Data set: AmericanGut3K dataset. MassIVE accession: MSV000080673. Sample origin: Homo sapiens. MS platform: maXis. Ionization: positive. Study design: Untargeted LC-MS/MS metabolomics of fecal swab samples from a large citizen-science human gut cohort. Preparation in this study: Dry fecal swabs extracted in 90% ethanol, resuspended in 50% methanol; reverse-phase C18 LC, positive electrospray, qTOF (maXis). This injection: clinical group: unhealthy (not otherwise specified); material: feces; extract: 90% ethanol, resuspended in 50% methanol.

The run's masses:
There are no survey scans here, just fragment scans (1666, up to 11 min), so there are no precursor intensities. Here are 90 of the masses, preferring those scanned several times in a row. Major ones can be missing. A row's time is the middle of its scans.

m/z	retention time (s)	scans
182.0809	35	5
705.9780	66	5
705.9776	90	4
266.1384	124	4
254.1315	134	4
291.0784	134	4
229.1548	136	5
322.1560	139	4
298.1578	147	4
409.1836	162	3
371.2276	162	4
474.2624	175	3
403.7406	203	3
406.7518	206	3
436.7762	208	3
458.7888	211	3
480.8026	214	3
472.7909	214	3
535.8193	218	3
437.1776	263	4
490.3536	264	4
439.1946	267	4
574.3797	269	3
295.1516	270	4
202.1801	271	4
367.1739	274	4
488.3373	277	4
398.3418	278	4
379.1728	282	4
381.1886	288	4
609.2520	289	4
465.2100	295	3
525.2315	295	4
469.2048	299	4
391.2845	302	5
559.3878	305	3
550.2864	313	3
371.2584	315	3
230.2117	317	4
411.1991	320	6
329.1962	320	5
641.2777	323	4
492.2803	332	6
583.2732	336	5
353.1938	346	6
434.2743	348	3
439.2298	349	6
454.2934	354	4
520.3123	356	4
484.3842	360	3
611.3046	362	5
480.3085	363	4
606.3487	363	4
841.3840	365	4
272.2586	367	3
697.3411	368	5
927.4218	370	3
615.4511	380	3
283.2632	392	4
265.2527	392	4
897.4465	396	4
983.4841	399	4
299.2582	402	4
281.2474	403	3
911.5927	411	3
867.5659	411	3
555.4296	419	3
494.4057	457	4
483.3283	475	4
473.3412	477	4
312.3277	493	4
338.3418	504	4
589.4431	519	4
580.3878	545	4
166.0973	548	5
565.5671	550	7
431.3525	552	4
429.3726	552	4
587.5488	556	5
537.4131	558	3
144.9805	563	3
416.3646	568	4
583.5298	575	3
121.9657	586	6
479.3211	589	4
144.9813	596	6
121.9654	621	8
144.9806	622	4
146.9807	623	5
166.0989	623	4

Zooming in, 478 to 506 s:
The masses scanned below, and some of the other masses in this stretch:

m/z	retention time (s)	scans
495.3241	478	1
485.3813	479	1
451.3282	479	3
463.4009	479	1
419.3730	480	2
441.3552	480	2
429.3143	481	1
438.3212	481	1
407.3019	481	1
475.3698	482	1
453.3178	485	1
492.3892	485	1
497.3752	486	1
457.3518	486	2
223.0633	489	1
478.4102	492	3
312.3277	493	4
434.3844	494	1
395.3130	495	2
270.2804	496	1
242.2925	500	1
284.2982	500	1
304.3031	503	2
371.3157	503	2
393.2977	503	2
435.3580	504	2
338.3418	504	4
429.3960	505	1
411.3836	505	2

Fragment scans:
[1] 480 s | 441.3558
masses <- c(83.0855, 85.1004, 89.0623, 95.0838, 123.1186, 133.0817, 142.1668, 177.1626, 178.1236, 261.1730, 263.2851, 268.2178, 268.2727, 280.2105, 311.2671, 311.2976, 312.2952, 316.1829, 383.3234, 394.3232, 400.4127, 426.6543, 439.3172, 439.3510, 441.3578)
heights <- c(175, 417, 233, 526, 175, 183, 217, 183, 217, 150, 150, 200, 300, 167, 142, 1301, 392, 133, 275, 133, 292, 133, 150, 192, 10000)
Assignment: Ion formula probably C26H49O5+. This scan alone may not settle the call.

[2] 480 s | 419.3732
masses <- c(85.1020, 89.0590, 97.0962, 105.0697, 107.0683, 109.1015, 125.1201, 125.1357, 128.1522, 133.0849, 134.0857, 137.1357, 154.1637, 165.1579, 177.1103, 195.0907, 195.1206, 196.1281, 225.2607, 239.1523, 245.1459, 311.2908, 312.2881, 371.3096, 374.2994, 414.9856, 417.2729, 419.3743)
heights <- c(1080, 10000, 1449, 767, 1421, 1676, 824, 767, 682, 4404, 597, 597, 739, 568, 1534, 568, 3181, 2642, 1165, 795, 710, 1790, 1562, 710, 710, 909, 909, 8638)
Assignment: Ion formula probably C24H51O5+. Estimated probability 0.69.
Ranked candidates for C24H50O5 [M+H]+:
  2-[2-[2-(2-hexadecoxyethoxy)ethoxy]ethoxy]ethanol, CCCCCCCCCCCCCCCCOCCOCCOCCOCCO: 0.38
  1-[2-[2-[2-(2-octoxyethoxy)ethoxy]ethoxy]ethoxy]octane, CCCCCCCCOCCOCCOCCOCCOCCCCCCCC: 0.05
  1-[2-[2-(2-hydroxyethoxy)ethoxy]ethoxy]octadecan-2-ol, CCCCCCCCCCCCCCCCC(O)COCCOCCOCCO: 0.04
  something else: 0.53
Peak formulas, by exact mass:
  m/z 85.1020 C6H13+
  m/z 105.0697 C8H9+
  m/z 109.1015 C8H13+
  m/z 419.3743 C24H51O5+ (precursor)

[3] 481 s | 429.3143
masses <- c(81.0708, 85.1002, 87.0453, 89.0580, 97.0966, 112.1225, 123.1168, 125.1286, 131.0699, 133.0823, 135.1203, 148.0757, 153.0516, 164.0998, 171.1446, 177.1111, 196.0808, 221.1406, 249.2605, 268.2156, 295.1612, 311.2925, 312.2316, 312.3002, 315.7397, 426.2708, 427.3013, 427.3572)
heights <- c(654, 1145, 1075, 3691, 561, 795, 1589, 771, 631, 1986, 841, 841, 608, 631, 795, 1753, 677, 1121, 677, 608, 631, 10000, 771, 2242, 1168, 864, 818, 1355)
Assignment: By mass alone: 123.1168 C9H15+, 85.1002 C6H13+. No formula scored well. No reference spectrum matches.

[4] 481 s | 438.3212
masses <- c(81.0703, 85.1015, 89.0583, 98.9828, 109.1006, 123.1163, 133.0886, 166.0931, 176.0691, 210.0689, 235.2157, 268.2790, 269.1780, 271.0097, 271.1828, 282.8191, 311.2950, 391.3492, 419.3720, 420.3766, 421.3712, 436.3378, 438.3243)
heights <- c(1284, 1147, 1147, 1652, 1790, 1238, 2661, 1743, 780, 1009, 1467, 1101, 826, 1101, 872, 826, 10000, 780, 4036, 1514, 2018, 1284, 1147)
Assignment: Ion formula probably C25H44NO5+. The call may need more than this one scan. Estimated probability 0.54.
Peak formulas, by exact mass:
  m/z 81.0703 C6H9+
  m/z 85.1015 C6H13+
  m/z 109.1006 C8H13+
  m/z 123.1163 C9H15+
  m/z 311.2950 C20H39O2+
  m/z 438.3243 C25H44NO5+ (precursor)

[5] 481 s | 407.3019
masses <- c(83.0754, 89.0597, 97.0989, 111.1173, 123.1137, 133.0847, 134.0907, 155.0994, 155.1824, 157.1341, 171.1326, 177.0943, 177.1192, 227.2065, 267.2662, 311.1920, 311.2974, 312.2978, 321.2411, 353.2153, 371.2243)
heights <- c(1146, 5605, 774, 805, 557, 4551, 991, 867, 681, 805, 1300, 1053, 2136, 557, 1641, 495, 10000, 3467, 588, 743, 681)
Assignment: Ion formula probably C21H43O7+. This scan alone may not settle the call.

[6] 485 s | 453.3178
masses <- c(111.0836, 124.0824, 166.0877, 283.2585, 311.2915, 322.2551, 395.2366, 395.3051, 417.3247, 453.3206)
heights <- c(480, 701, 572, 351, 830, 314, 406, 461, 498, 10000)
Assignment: Ion formula probably C26H45O6+. This scan alone may not settle the call.

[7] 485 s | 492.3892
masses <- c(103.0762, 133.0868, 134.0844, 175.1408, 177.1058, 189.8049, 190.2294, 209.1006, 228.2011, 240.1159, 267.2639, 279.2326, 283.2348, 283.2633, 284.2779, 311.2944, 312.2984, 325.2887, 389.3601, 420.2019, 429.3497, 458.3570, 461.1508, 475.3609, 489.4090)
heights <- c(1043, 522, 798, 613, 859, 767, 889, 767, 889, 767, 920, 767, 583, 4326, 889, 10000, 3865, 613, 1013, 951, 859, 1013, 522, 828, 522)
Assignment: [M+NH4]+ of C26H50O7; probably 2-[2-[2-(2-octadecanoyloxyethoxy)ethoxy]ethoxy]acetic acid, CCCCCCCCCCCCCCCCCC(=O)OCCOCCOCCOCC(=O)O or a near isomer. This scan alone may not settle the call. Estimated probability 0.72.
Peak formulas, by exact mass:
  m/z 209.1006 C8H17O6+
  m/z 283.2633 C18H35O2+
  m/z 311.2944 C20H39O2+
  m/z 389.3601 C23H49O4+
  m/z 475.3609 C26H51O7+

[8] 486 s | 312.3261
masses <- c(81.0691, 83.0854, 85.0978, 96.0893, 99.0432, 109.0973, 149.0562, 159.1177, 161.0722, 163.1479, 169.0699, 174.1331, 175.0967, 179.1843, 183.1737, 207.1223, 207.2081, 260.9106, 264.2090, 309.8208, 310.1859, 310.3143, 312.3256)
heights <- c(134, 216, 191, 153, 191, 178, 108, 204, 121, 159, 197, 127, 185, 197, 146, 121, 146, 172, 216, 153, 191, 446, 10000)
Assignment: Ion formula C20H42NO+; adduct and structure open. This scan alone may not settle the call.

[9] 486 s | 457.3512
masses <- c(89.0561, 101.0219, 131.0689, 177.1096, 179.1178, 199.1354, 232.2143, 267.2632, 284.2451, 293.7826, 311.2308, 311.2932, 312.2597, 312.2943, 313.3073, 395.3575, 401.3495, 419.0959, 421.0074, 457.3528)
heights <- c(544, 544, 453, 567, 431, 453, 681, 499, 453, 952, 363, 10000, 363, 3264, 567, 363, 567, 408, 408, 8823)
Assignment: Ion formula probably C26H49O6+. This scan alone may not settle the call. Estimated probability 0.82.
Peak formulas, by exact mass:
  m/z 311.2932 C20H39O2+
  m/z 457.3528 C26H49O6+ (precursor)

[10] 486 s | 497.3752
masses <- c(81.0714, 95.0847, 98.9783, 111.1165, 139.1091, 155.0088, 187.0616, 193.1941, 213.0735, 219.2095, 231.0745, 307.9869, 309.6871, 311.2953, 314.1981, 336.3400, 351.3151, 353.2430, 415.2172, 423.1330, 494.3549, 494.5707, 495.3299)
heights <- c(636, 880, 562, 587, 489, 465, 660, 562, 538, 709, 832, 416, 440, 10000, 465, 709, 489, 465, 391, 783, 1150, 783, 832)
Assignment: By mass alone: 111.1165 C8H15+, 95.0847 C7H11+. No formula scored well. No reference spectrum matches.

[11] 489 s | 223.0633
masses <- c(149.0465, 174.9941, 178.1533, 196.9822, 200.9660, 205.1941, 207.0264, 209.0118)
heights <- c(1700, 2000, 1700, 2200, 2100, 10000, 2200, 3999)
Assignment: Ion formula probably C9H19S3+. This scan alone may not settle the call. Some main peaks are unassigned, so the spectrum may be mixed.

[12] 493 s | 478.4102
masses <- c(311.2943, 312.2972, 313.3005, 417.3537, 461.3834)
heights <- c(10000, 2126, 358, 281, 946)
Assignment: Ion formula C26H56NO6+; adduct and structure open. Some main peaks are unassigned, so the spectrum may be mixed.

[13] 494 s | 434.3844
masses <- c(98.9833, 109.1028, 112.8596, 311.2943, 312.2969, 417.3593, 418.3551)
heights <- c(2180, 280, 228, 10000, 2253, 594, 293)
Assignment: Ion formula C24H52NO5+; adduct and structure open. Some main peaks are unassigned, so the spectrum may be mixed.

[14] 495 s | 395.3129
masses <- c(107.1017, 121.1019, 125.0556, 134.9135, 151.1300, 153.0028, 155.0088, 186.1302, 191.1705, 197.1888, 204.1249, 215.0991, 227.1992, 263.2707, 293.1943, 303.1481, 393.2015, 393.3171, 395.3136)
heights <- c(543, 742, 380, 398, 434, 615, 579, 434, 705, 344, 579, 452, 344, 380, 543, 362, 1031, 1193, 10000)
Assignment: Ion formula probably C24H43O4+. This scan alone may not settle the call.

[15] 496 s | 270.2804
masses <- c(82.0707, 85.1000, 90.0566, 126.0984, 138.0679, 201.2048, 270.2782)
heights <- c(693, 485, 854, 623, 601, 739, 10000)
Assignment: Ion formula probably C17H36NO+. This scan alone may not settle the call.

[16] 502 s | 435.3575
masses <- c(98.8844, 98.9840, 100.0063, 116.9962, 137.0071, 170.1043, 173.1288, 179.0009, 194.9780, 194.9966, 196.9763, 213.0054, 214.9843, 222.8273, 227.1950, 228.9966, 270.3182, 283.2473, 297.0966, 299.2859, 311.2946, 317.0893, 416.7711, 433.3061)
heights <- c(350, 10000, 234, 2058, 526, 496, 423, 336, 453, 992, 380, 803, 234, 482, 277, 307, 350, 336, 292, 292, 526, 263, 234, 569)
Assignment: Likely formula C24H51O4P ([M+H]+, ion C24H52O4P+). This scan alone may not settle the call. Estimated probability 0.73.
Ranked candidates for C24H51O4P [M+H]+:
  Tris(2-ethylhexyl)phosphate, CCCCC(CC)COP(=O)(OCC(CC)CCCC)OCC(CC)CCCC: 0.23
  didodecyl hydrogen phosphate, CCCCCCCCCCCCOP(=O)(O)OCCCCCCCCCCCC: 0.06
  trioctyl phosphate, CCCCCCCCOP(=O)(OCCCCCCCC)OCCCCCCCC: 0.04
  something else: 0.67
Peak formulas, by exact mass:
  m/z 98.9840 H4O4P+

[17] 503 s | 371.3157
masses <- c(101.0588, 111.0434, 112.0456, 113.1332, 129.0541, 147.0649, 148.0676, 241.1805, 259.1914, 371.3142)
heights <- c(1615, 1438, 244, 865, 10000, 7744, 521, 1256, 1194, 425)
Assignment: [M+H]+ of Di(2-ethylhexyl) adipate (C22H42O4); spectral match. CCCCC(CC)COC(=O)CCCCC(=O)OCC(CC)CCCC.
Peak formulas, by exact mass:
  m/z 101.0588 C5H9O2+
  m/z 111.0434 C6H7O2+
  m/z 129.0541 C6H9O3+
  m/z 147.0649 C6H11O4+
  m/z 241.1805 C14H25O3+
  m/z 259.1914 C14H27O4+
  m/z 371.3142 C22H43O4+ (precursor)

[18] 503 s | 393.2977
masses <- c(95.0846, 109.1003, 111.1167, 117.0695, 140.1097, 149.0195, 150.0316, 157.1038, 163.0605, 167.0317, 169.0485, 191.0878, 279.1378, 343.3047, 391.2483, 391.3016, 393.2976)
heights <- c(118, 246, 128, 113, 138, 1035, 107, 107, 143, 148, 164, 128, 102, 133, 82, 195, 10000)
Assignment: Elutes with scan 17, and together they fit one molecule, C22H42O4, as [M+H]+ there and [M+Na]+ here. From this scan alone: Ion formula probably C24H41O4+. This scan alone may not settle the call.

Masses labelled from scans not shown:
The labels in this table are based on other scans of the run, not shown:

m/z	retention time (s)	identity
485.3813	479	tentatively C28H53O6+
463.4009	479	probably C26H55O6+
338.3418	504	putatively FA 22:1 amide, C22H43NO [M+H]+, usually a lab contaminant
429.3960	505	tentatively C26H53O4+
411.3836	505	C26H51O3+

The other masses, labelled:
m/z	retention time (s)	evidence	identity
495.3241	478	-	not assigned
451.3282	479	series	probably an ethoxylated polymer, in a series with steps of C2H4O
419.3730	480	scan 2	tentatively C24H51O5+
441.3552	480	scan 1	tentatively C26H49O5+
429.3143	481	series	probably an ethoxylated polymer, in a series with steps of C2H4O
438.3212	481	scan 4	tentatively C25H44NO5+
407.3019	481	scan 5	tentatively C21H43O7+, in a PEG-type series, so probably a contaminant
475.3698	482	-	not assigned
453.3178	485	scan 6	tentatively C26H45O6+
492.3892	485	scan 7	likely 2-[2-[2-(2-octadecanoyloxyethoxy)ethoxy]ethoxy]acetic acid or an isomer, C26H50O7 [M+NH4]+, usually a lab contaminant
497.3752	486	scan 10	not assigned
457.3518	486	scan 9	tentatively C26H49O6+
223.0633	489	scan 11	tentatively C9H19S3+ (the spectrum may be mixed)
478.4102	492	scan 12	probably C26H56NO6+ (the spectrum may be mixed)
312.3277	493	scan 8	probably C20H42NO+
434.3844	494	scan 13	probably C24H52NO5+ (the spectrum may be mixed)
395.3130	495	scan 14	tentatively C24H43O4+
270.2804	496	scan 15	tentatively C17H36NO+
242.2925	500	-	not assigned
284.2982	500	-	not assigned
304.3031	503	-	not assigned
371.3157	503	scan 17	putatively Di(2-ethylhexyl) adipate, C22H42O4 [M+H]+, usually a lab contaminant
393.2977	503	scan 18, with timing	tentatively C24H41O4+, though it may just be [M+Na]+ of the molecule that gives 371.3157 (putatively Di(2-ethylhexyl) adipate), usually a lab contaminant
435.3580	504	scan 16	probably C24H51O4P [M+H]+